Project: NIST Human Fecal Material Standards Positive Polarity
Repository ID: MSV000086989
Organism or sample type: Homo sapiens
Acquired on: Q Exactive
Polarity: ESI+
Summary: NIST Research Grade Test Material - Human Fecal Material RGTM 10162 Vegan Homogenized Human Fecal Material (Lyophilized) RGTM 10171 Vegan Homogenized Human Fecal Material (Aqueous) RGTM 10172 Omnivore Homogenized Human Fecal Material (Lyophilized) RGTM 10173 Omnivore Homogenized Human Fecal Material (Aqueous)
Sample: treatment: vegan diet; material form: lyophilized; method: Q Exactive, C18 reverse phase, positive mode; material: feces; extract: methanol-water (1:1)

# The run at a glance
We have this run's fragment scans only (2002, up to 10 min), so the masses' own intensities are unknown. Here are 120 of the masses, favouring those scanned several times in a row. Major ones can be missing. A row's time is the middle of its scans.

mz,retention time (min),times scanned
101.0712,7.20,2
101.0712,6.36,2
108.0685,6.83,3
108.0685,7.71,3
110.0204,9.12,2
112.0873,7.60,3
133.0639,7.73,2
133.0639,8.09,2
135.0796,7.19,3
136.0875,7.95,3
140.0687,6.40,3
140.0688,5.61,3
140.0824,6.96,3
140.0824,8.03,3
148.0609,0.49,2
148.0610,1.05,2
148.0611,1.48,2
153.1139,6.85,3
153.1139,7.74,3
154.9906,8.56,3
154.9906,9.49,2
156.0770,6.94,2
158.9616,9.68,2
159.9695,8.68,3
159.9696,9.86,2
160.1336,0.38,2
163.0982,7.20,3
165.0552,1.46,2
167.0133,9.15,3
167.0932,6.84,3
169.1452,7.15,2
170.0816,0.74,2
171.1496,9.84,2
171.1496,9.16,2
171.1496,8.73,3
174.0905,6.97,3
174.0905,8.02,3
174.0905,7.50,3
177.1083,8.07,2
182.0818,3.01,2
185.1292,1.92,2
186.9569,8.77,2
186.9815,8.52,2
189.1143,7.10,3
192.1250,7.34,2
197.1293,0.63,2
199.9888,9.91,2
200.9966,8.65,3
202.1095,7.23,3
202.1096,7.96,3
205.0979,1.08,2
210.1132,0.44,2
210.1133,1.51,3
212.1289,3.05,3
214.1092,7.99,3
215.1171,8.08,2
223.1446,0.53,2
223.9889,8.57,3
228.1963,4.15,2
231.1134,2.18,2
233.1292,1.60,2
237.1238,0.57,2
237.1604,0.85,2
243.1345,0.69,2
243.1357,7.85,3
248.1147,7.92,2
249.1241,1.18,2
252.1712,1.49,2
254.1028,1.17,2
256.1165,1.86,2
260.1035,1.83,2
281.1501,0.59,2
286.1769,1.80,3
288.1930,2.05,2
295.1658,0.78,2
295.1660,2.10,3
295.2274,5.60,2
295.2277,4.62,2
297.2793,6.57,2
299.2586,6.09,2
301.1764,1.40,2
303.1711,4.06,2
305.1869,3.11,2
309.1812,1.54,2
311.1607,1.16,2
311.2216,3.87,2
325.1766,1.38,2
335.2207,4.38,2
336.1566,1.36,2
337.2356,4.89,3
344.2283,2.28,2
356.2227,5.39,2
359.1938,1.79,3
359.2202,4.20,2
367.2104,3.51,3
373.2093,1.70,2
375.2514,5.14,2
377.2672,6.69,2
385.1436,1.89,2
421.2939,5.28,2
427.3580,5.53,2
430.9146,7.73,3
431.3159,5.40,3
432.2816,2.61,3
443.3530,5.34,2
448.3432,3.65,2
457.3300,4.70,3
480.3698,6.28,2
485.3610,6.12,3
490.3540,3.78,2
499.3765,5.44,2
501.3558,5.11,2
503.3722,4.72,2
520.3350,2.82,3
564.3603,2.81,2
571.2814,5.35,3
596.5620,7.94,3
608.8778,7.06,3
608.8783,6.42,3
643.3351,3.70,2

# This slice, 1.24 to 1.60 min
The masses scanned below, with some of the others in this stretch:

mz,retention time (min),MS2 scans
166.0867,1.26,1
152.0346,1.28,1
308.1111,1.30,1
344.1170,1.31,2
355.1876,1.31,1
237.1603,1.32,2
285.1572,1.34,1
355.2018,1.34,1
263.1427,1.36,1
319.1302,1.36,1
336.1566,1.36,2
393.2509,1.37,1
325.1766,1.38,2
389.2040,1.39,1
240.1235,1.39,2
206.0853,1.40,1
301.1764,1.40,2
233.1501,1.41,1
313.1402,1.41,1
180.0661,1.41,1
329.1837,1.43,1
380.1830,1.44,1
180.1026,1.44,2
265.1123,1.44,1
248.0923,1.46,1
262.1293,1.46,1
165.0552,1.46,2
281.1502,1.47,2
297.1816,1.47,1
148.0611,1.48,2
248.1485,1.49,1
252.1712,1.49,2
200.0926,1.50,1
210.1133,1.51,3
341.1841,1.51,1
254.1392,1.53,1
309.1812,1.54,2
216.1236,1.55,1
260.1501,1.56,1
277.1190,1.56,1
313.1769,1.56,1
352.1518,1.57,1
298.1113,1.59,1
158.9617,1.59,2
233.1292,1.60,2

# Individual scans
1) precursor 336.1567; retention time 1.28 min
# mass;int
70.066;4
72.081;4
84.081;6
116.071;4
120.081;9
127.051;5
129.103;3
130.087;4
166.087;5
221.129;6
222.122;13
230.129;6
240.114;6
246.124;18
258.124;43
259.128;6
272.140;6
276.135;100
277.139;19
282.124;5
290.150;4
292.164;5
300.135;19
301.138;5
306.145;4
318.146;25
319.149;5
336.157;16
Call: Ion C16H22N3O5+, likely [M+H]+ of C16H21N3O5; structure open. This scan alone may not settle the call. Estimated probability 0.86.
Peak formulas, by exact mass:
84.081 C5H10N+
120.081 C8H10N+
127.051 C5H7N2O2+
166.087 C9H12NO2+ loss of C7H10N2O3
221.129 C12H17N2O2+ loss of C4H5NO3
230.129 C13H16N3O+ loss of C3H6O4
240.114 C14H14N3O+
246.124 C13H16N3O2+ loss of C3H6O3
258.124 C14H16N3O2+ loss of C2H6O3
272.140 C15H18N3O2+ loss of CH2O2 + H2O
276.135 C14H18N3O3+ loss of C2H4O2
282.124 C16H16N3O2+ loss of 3 H2O
300.135 C16H18N3O3+ loss of 2 H2O
306.145 C15H20N3O4+ loss of CH2O
318.146 C16H20N3O4+ loss of H2O
336.157 precursor

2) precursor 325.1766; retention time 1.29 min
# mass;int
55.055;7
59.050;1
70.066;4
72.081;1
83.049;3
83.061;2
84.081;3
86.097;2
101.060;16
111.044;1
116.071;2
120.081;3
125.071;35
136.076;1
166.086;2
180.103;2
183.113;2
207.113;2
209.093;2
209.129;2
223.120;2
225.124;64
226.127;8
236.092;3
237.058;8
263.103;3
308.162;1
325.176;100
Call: Small ions: 125.071 C6H9N2O+, 101.060 C5H9O2+, 84.081 C5H10N+, 70.066 C4H8N+, 55.055 C4H7+. Candidate ion formulas, none certain: C16H25N2O5+ 0.48. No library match.

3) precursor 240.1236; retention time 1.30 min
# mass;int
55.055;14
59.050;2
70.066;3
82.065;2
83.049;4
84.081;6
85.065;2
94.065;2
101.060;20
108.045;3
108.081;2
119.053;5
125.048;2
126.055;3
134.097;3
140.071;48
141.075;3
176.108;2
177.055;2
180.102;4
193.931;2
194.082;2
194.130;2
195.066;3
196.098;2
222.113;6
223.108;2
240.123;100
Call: The ion is C12H18NO4+. Estimated probability 0.96.
Peak formulas, by exact mass:
55.055 C4H7+ loss of C8H11NO4
59.050 C3H7O+ loss of C9H11NO3
70.066 C4H8N+ loss of C8H10O4
82.065 C5H8N+ loss of C7H10O4
83.049 C5H7O+ loss of C7H11NO3
84.081 C5H10N+ loss of C7H8O4
94.065 C6H8N+ loss of C6H10O4
101.060 C5H9O2+ loss of C7H9NO2
108.045 C6H6NO+ loss of C6H12O3
126.055 C6H8NO2+ loss of C6H10O2
134.097 C9H12N+ loss of C3H6O4
140.071 C7H10NO2+ loss of C5H8O2
176.108 C11H14NO+ loss of CH2O2 + H2O
177.055 C10H9O3+
180.102 C10H14NO2+ loss of C2H4O2
194.082 C10H12NO3+ loss of C2H6O
195.066 C10H11O4+ loss of C2H7N
196.098 C10H14NO3+ loss of C2H4O
222.113 C12H16NO3+ loss of H2O
240.123 precursor

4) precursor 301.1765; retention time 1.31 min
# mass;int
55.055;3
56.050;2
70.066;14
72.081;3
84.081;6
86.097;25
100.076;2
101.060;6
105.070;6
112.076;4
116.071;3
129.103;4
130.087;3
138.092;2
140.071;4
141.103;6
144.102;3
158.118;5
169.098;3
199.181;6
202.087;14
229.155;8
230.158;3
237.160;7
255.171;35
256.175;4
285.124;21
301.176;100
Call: The ion is C14H25N2O5+. Estimated probability 0.96. Class: Carboxylic acids and derivatives.
Ranked candidates for C14H24N2O5 [M+H]+:
11% CC(C)CC(NC(C)C(=O)N1CCCC1C(=O)O)C(=O)O
89% other
Peak formulas, by exact mass:
55.055 C4H7+
56.050 C3H6N+
70.066 C4H8N+
72.081 C4H10N+
84.081 C5H10N+
86.097 C5H12N+
100.076 C5H10NO+
101.060 C5H9O2+
105.070 C8H9+ loss of C6H16N2O5
112.076 C6H10NO+ loss of C8H15NO4
116.071 C5H10NO2+ loss of C9H15NO3
129.103 C6H13N2O+ loss of C8H12O4
130.087 C6H12NO2+ loss of C8H13NO3
138.092 C8H12NO+ loss of C6H13NO4
140.071 C7H10NO2+ loss of C7H15NO3
141.103 C7H13N2O+ loss of C7H12O4
144.102 C7H14NO2+ loss of C7H11NO3
158.118 C8H16NO2+ loss of C6H9NO3
169.098 C8H13N2O2+ loss of C6H12O3
199.181 C11H23N2O+ loss of C3H2O4
202.087 C12H12NO2+
229.155 C11H21N2O3+ loss of C3H4O2
237.160 C13H21N2O2+ loss of CH2O2 + H2O
255.171 C13H23N2O3+ loss of CH2O2
301.176 precursor

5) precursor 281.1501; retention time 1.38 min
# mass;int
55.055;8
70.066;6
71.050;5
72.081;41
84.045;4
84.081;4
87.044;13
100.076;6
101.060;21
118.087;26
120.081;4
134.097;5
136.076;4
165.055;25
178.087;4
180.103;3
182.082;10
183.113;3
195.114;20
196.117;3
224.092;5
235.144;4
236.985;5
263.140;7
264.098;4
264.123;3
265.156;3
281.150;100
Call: Ion C14H21N2O4+, likely [M+H]+ of C14H20N2O4; structure open. Estimated probability 0.97. Class: Carboxylic acids and derivatives.
Ranked candidates for C14H20N2O4 [M+H]+:
10% Val-Tyr, CC(C)C(N)C(=O)NC(Cc1ccc(O)cc1)C(=O)O
90% other
Peak formulas, by exact mass:
55.055 C4H7+
70.066 C4H8N+
71.050 C4H7O+
72.081 C4H10N+
84.045 C4H6NO+ loss of C10H15NO3
84.081 C5H10N+ loss of C9H11NO4
87.044 C4H7O2+ loss of C10H14N2O2
100.076 C5H10NO+ loss of C9H11NO3
101.060 C5H9O2+ loss of C9H12N2O2
118.087 C5H12NO2+ loss of C9H9NO2
120.081 C8H10N+ loss of C6H11NO4
134.097 C9H12N+ loss of C5H9NO4
136.076 C8H10NO+ loss of C6H11NO3
165.055 C9H9O3+ loss of C5H12N2O
178.087 C10H12NO2+ loss of C4H9NO2
180.103 C10H14NO2+ loss of C4H7NO2
182.082 C9H12NO3+ loss of C5H9NO
183.113 C9H15N2O2+ loss of C5H6O2
195.114 C10H15N2O2+ loss of C4H6O2
224.092 C11H14NO4+ loss of C3H7N
235.144 C13H19N2O2+ loss of CH2O2
263.140 C14H19N2O3+ loss of H2O
281.150 precursor

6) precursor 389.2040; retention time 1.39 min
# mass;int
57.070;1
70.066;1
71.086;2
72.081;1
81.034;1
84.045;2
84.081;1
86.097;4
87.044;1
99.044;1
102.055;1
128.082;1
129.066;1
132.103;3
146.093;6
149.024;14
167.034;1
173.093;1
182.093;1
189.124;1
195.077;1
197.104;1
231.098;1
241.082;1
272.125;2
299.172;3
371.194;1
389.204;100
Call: Ion C16H29N4O7+, likely [M+H]+ of C16H28N4O7; structure open. Estimated probability 0.94.
Peak formulas, by exact mass:
57.070 C4H9+
70.066 C4H8N+
71.086 C5H11+
72.081 C4H10N+
81.034 C5H5O+
84.045 C4H6NO+
84.081 C5H10N+
86.097 C5H12N+
87.044 C4H7O2+
99.044 C5H7O2+
102.055 C4H8NO2+
128.082 C5H10N3O+
129.066 C5H9N2O2+
132.103 C6H14NO2+
146.093 C5H12N3O2+
149.024 C8H5O3+
167.034 C8H7O4+
173.093 C7H13N2O3+
182.093 C8H12N3O2+
189.124 C8H17N2O3+
195.077 C9H11N2O3+ loss of C7H18N2O4
197.104 C8H13N4O2+ loss of C8H16O5
231.098 C9H15N2O5+ loss of C7H14N2O2
241.082 C10H13N2O5+ loss of C6H16N2O2
272.125 C11H18N3O5+ loss of C5H11NO2
299.172 C13H23N4O4+ loss of C3H6O3
371.194 C16H27N4O6+ loss of H2O
389.204 precursor

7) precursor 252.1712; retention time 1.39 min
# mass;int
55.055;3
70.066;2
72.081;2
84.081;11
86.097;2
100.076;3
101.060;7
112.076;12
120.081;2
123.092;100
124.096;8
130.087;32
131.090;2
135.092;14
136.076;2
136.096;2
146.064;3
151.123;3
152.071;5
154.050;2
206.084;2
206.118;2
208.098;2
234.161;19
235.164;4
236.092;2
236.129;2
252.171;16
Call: The ion is C13H22N3O2+. Estimated probability 0.90.
Peak formulas, by exact mass:
84.081 C5H10N+ loss of C8H12N2O2
101.060 C5H9O2+ loss of C8H13N3
112.076 C6H10NO+ loss of C7H12N2O
123.092 C7H11N2+ loss of C6H11NO2
130.087 C6H12NO2+ loss of C7H10N2
135.092 C8H11N2+ loss of C5H11NO2
152.071 C8H10NO2+ loss of C5H12N2
234.161 C13H20N3O+ loss of H2O
252.171 precursor

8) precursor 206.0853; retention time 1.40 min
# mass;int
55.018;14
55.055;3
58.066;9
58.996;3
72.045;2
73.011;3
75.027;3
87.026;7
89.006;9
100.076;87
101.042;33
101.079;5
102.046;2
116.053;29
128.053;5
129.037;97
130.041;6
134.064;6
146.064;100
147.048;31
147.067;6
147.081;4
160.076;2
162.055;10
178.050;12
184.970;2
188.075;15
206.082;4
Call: Ion C8H16NO3S+, likely [M+H]+ of C8H15NO3S; structure open. Estimated probability 0.91. Class: Carboxylic acids and derivatives.
Ranked candidates for C8H15NO3S [M+H]+:
12% 3-[(2R)-2-acetamidopropyl]sulfanylpropanoic acid, CC(=O)NC(C)CSCCC(=O)O
8% 3-(3-acetamidopropylsulfanyl)propanoic acid, CC(=O)NCCCSCCC(=O)O
80% other
Peak formulas, by exact mass:
55.018 C3H3O+ loss of C5H13NO2S
58.066 C3H8N+ loss of C5H8O3S
87.026 C4H7S+ loss of C4H9NO3
89.006 C3H5OS+ loss of C5H11NO2
100.076 C5H10NO+ loss of C3H6O2S
101.042 C5H9S+ loss of C3H7NO3
116.053 C5H10NS+ loss of C3H6O3
128.053 C6H10NS+ loss of C2H6O3
129.037 C6H9OS+ loss of C2H7NO2
134.064 C5H12NOS+ loss of C3H4O2
146.064 C6H12NOS+ loss of C2H4O2
147.048 C6H11O2S+ loss of C2H5NO
188.075 C8H14NO2S+ loss of H2O

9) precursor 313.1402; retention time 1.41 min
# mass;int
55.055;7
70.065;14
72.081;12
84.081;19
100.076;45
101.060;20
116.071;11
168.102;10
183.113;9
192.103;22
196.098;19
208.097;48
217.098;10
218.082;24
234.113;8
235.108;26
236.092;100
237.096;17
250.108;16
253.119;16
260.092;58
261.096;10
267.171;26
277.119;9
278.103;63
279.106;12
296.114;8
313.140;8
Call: Ion C14H21N2O6+, likely [M+H]+ of C14H20N2O6; structure open. Estimated probability 0.81.
Peak formulas, by exact mass:
55.055 C4H7+
70.065 C4H8N+
72.081 C4H10N+
84.081 C5H10N+
100.076 C5H10NO+
101.060 C5H9O2+
116.071 C5H10NO2+ loss of C9H11NO4
168.102 C9H14NO2+ loss of C5H7NO4
183.113 C9H15N2O2+ loss of C5H6O4
192.103 C11H14NO2+ loss of C3H7NO4
196.098 C10H14NO3+ loss of C4H7NO3
208.097 C11H14NO3+ loss of C3H7NO3
217.098 C12H13N2O2+
218.082 C12H12NO3+
234.113 C13H16NO3+ loss of CH5NO3
235.108 C12H15N2O3+ loss of C2H6O3
236.092 C12H14NO4+ loss of C2H7NO2
250.108 C13H16NO4+ loss of CH5NO2
253.119 C12H17N2O4+ loss of C2H4O2
260.092 C14H14NO4+ loss of 2 H2O + NH3
277.119 C14H17N2O4+ loss of 2 H2O
278.103 C14H16NO5+ loss of H2O + NH3
296.114 C14H18NO6+ loss of NH3
313.140 precursor

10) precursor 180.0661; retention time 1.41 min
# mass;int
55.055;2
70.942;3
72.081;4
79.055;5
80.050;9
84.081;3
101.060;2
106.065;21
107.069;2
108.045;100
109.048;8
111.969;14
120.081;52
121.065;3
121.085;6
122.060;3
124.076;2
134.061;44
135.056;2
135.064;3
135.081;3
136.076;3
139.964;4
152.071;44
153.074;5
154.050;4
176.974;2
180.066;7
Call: The ion is C9H10NO3+. Estimated probability 0.99.
Ranked candidates:
12% 2-[2-formyl-5-(hydroxymethyl)pyrrol-1-yl]propanoic acid, CC(C(=O)O)n1c(C=O)ccc1CO as [M+H-H2O]+ (in silico)
8% CC1C(=O)OCc2ccc(C=O)n21 as [M+H]+
80% other
Peak formulas, by exact mass:
79.055 C6H7+ loss of C3H3NO3
80.050 C5H6N+ loss of C4H4O3
106.065 C7H8N+ loss of C2H2O3
108.045 C6H6NO+ loss of C3H4O2
134.061 C8H8NO+ loss of CH2O2
152.071 C8H10NO2+ loss of CO
180.066 precursor

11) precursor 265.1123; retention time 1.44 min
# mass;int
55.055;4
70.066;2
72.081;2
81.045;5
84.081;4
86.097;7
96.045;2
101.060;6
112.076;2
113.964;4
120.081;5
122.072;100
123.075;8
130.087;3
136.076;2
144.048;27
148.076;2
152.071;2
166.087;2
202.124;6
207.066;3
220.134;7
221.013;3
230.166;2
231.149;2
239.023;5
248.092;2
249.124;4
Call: The ion is C12H17N4OS+. Estimated probability 1.00. Class: Diazines.
Peak formulas, by exact mass:
81.045 C4H5N2+ loss of C8H12N2OS
84.081 C5H10N+ loss of C7H7N3OS
86.097 C5H12N+ loss of C7H5N3OS
120.081 C8H10N+ loss of C4H7N3OS
122.072 C6H8N3+ loss of C6H9NOS
144.048 C6H10NOS+ loss of C6H7N3

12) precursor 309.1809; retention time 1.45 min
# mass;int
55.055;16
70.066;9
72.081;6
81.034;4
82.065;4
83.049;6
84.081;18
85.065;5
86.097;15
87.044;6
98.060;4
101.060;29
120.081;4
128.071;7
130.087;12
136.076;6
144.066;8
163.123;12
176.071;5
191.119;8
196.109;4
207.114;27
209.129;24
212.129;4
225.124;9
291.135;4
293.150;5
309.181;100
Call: The ion is C16H25N2O4+. Estimated probability 0.96.
Peak formulas, by exact mass:
55.055 C4H7+
70.066 C4H8N+
72.081 C4H10N+
81.034 C5H5O+
82.065 C5H8N+
83.049 C5H7O+
84.081 C5H10N+
85.065 C5H9O+
86.097 C5H12N+
87.044 C4H7O2+
98.060 C5H8NO+
101.060 C5H9O2+
120.081 C8H10N+ loss of C8H15NO4
128.071 C6H10NO2+ loss of C10H15NO2
130.087 C6H12NO2+ loss of C10H13NO2
136.076 C8H10NO+ loss of C8H15NO3
144.066 C6H10NO3+ loss of C10H15NO
163.123 C10H15N2+ loss of C6H10O4
176.071 C10H10NO2+ loss of C6H15NO2
191.119 C11H15N2O+ loss of C5H10O3
196.109 C11H16O3+•
207.114 C11H15N2O2+ loss of C5H10O2
209.129 C11H17N2O2+ loss of C5H8O2
212.129 C11H18NO3+ loss of C5H7NO
225.124 C11H17N2O3+ loss of C5H8O
293.150 C15H21N2O4+ loss of CH4
309.181 precursor

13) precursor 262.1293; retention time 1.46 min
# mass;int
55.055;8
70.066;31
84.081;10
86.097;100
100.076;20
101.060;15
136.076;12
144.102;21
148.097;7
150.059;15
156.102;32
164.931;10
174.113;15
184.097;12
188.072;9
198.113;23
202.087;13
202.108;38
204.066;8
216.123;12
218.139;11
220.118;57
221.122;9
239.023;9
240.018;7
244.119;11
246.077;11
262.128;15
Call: Ion C11H20NO6+, likely [M+H]+ of C11H19NO6; structure open. Estimated probability 0.97. Class: Carboxylic acids and derivatives.
Ranked candidates for C11H19NO6 [M+H]+:
19% CC(=O)OC(C)C(NC(C(=O)O)C(C)C)C(=O)O
81% other
Peak formulas, by exact mass:
55.055 C4H7+
70.066 C4H8N+ loss of C7H12O6
84.081 C5H10N+ loss of C6H10O6
86.097 C5H12N+ loss of C6H8O6
100.076 C5H10NO+ loss of C6H10O5
101.060 C5H9O2+ loss of C6H11NO4
136.076 C8H10NO+
144.102 C7H14NO2+ loss of C4H6O4
148.097 C6H14NO3+ loss of C5H6O3
156.102 C8H14NO2+ loss of C3H6O4
174.113 C8H16NO3+ loss of C3H4O3
184.097 C9H14NO3+ loss of C2H6O3
198.113 C10H16NO3+ loss of CH2O2 + H2O
202.108 C9H16NO4+ loss of C2H4O2
216.123 C10H18NO4+ loss of CH2O2
218.139 C10H20NO4+ loss of CO2
220.118 C9H18NO5+ loss of C2H2O
244.119 C11H18NO5+ loss of H2O
262.128 precursor

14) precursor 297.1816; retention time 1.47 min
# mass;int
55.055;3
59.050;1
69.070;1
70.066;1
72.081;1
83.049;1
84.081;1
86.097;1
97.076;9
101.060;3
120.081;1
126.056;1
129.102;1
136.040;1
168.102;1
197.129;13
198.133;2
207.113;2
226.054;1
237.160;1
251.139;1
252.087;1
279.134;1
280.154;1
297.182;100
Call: Ion formula probably C15H25N2O4+. Estimated probability 0.81.
Peak formulas, by exact mass:
55.055 C4H7+
59.050 C3H7O+
69.070 C5H9+
70.066 C4H8N+
72.081 C4H10N+
83.049 C5H7O+
84.081 C5H10N+
86.097 C5H12N+
97.076 C5H9N2+
101.060 C5H9O2+ loss of C10H16N2O2
120.081 C8H10N+ loss of C7H15NO4
126.056 C6H8NO2+ loss of C9H17NO2
129.102 C6H13N2O+ loss of C9H12O3
136.040 C7H6NO2+ loss of C8H19NO2
168.102 C9H14NO2+ loss of C6H11NO2
197.129 C10H17N2O2+ loss of C5H8O2
207.113 C11H15N2O2+ loss of C4H10O2
251.139 C13H19N2O3+ loss of C2H6O
297.182 precursor

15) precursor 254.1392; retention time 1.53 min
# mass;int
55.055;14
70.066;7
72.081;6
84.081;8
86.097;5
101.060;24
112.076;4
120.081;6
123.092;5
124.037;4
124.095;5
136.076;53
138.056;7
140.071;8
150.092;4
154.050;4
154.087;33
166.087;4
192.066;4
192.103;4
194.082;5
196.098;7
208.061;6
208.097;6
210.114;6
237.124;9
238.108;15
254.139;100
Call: The ion is C13H20NO4+. Estimated probability 0.93.
Peak formulas, by exact mass:
55.055 C4H7+ loss of C9H13NO4
70.066 C4H8N+ loss of C9H12O4
72.081 C4H10N+ loss of C9H10O4
84.081 C5H10N+ loss of C8H10O4
86.097 C5H12N+ loss of C8H8O4
101.060 C5H9O2+ loss of C8H11NO2
112.076 C6H10NO+ loss of C7H10O3
120.081 C8H10N+ loss of C5H10O4
136.076 C8H10NO+ loss of C5H10O3
138.056 C7H8NO2+ loss of C6H12O2
140.071 C7H10NO2+ loss of C6H10O2
150.092 C9H12NO+ loss of C4H8O3
154.050 C7H8NO3+ loss of C6H12O
154.087 C8H12NO2+ loss of C5H8O2
166.087 C9H12NO2+ loss of C4H8O2
192.066 C10H10NO3+
192.103 C11H14NO2+ loss of C2H6O2
194.082 C10H12NO3+ loss of C3H8O
196.098 C10H14NO3+ loss of C3H6O
208.097 C11H14NO3+ loss of C2H6O
210.114 C11H16NO3+ loss of C2H4O
238.108 C12H16NO4+ loss of CH4
254.139 precursor

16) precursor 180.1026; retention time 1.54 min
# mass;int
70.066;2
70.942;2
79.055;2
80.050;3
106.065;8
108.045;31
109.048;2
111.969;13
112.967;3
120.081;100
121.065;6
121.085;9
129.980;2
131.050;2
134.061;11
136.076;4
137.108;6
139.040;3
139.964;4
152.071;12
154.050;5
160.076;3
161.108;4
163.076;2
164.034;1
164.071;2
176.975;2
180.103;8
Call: [M+H]+ of C10H13NO2: Methyl l-phenylalaninate, COC(=O)C(N)Cc1ccccc1. Estimated probability 0.91. Class: Carboxylic acids and derivatives.
Ranked candidates for C10H13NO2 [M+H]+:
91% Methyl l-phenylalaninate, COC(=O)C(N)Cc1ccccc1
9% other
Peak formulas, by exact mass:
106.065 C7H8N+ loss of C3H6O2
108.045 C6H6NO+ loss of C4H8O
120.081 C8H10N+ phenylalanine immonium
121.065 C8H9O+ loss of C2H5NO
134.061 C8H8NO+ loss of C2H6O
152.071 C8H10NO2+ loss of C2H4
180.103 precursor

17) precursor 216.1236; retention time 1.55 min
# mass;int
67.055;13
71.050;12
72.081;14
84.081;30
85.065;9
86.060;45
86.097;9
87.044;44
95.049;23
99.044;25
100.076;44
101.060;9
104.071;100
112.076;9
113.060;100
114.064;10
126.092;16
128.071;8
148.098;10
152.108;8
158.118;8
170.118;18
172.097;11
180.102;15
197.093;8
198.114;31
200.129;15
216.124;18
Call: The ion is C10H18NO4+. Estimated probability 1.00. Class: Carboxylic acids and derivatives.
Peak formulas, by exact mass:
67.055 C5H7+ loss of C5H11NO4
71.050 C4H7O+ loss of C6H11NO3
72.081 C4H10N+ loss of C6H8O4
84.081 C5H10N+ loss of C5H8O4
85.065 C5H9O+ loss of C5H9NO3
86.060 C4H8NO+ loss of C6H10O3
86.097 C5H12N+ loss of C5H6O4
87.044 C4H7O2+ loss of C6H11NO2
95.049 C6H7O+ loss of C4H11NO3
99.044 C5H7O2+ loss of C5H11NO2
100.076 C5H10NO+ loss of C5H8O3
101.060 C5H9O2+ loss of C5H9NO2
104.071 C4H10NO2+ loss of C6H8O2
112.076 C6H10NO+ loss of C4H8O3
113.060 C6H9O2+ loss of C4H9NO2
126.092 C7H12NO+ loss of C3H6O3
128.071 C6H10NO2+ loss of C4H8O2
148.098 C6H14NO3+ loss of C4H4O
152.108 C9H14NO+ loss of CH2O2 + H2O
158.118 C8H16NO2+ loss of C2H2O2
170.118 C9H16NO2+ loss of CH2O2
172.097 C8H14NO3+ loss of C2H4O
180.102 C10H14NO2+ loss of 2 H2O
198.114 C10H16NO3+ loss of H2O
216.124 precursor

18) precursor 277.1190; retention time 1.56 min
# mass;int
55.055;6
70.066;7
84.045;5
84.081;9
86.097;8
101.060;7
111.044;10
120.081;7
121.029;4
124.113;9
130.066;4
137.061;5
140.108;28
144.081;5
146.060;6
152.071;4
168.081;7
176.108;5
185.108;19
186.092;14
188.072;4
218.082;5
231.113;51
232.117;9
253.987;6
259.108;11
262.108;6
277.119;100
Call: Ion C14H17N2O4+, likely [M+H]+ of C14H16N2O4; structure open. Estimated probability 0.74.
Peak formulas, by exact mass:
55.055 C4H7+
70.066 C4H8N+
84.045 C4H6NO+ loss of C10H11NO3
84.081 C5H10N+ loss of C9H7NO4
86.097 C5H12N+ loss of C9H5NO4
101.060 C5H9O2+ loss of C9H8N2O2
111.044 C6H7O2+ loss of C8H10N2O2
120.081 C8H10N+ loss of C6H7NO4
121.029 C7H5O2+ loss of C7H12N2O2
124.113 C8H14N+ loss of C6H3NO4
130.066 C9H8N+ loss of C5H9NO4
137.061 C8H9O2+ loss of C6H8N2O2
140.108 C8H14NO+ loss of C6H3NO3
144.081 C10H10N+ loss of C4H7NO4
146.060 C9H8NO+ loss of C5H9NO3
152.071 C8H10NO2+ loss of C6H7NO2
168.081 C12H10N+ loss of C2H7NO4
176.108 C11H14NO+ loss of C3H3NO3
185.108 C12H13N2+ loss of C2H4O4
186.092 C12H12NO+ loss of C2H5NO3
188.072 C11H10NO2+ loss of C3H7NO2
218.082 C12H12NO3+ loss of C2H5NO
231.113 C13H15N2O2+ loss of CH2O2
259.108 C14H15N2O3+ loss of H2O
277.119 precursor

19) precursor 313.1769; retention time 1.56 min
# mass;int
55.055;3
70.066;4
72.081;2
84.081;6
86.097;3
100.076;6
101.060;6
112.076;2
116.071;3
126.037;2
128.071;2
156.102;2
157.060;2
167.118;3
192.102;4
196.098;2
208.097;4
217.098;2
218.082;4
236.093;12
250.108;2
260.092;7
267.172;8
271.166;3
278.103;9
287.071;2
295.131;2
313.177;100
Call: The ion is C15H25N2O5+. Estimated probability 0.95.
Peak formulas, by exact mass:
55.055 C4H7+
70.066 C4H8N+
72.081 C4H10N+
84.081 C5H10N+
86.097 C5H12N+
100.076 C5H10NO+
101.060 C5H9O2+
112.076 C6H10NO+
116.071 C5H10NO2+ loss of C10H15NO3
128.071 C6H10NO2+ loss of C9H15NO3
156.102 C8H14NO2+ loss of C7H11NO3
157.060 C6H9N2O3+ loss of C9H16O2
167.118 C9H15N2O+ loss of C6H10O4
192.102 C11H14NO2+ loss of C4H11NO3
196.098 C10H14NO3+ loss of C5H11NO2
208.097 C11H14NO3+ loss of C4H11NO2
217.098 C12H13N2O2+
218.082 C12H12NO3+
236.093 C12H14NO4+
250.108 C13H16NO4+
267.172 C14H23N2O3+ loss of CH2O2
271.166 C13H23N2O4+ loss of C2H2O
313.177 precursor

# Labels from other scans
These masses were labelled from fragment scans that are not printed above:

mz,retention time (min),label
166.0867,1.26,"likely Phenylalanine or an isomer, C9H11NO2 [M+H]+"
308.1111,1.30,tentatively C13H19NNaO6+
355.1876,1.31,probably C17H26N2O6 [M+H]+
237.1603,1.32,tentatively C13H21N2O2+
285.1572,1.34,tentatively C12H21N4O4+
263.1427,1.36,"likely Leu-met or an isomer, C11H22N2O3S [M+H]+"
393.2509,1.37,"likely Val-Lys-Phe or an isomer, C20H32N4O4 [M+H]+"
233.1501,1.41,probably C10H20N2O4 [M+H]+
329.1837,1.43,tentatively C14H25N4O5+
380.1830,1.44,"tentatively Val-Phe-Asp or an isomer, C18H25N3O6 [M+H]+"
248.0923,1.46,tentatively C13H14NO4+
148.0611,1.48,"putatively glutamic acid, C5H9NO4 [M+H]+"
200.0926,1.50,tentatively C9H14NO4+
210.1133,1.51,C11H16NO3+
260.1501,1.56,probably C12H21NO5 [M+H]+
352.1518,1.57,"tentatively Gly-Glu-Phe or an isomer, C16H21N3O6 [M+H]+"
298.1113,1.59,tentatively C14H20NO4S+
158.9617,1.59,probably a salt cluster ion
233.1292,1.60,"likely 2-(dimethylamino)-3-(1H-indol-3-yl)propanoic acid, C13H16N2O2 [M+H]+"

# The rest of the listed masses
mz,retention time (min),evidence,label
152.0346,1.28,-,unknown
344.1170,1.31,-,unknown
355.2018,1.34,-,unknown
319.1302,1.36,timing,probably [M+H-NH3]+ of the molecule that gives 336.1566 (C16H21N3O5)
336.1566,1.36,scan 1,probably C16H21N3O5 [M+H]+
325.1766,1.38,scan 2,unknown
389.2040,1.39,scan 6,probably C16H28N4O7 [M+H]+
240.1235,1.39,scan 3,C12H18NO4+
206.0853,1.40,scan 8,probably C8H15NO3S [M+H]+
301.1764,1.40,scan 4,C14H25N2O5+
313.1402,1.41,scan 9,probably C14H20N2O6 [M+H]+
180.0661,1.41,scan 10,C9H10NO3+
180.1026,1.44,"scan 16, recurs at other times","Methyl l-phenylalaninate, C10H13NO2 [M+H]+ (perhaps background, or a peak's tail)"
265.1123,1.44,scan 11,C12H17N4OS+
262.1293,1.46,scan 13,probably C11H19NO6 [M+H]+
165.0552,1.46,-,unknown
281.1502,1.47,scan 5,probably C14H20N2O4 [M+H]+
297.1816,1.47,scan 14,tentatively C15H25N2O4+
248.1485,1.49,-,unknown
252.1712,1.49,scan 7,C13H22N3O2+
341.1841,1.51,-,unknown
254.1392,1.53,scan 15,C13H20NO4+
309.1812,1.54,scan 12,C16H25N2O4+
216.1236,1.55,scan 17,C10H18NO4+
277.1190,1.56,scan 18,probably C14H16N2O4 [M+H]+
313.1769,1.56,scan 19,C15H25N2O5+

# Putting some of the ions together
- At 1.36 min, 2 masses probably come from one molecule, C16H21N3O5: 336.1566 [M+H]+ and 319.1302 [M+H-NH3]+.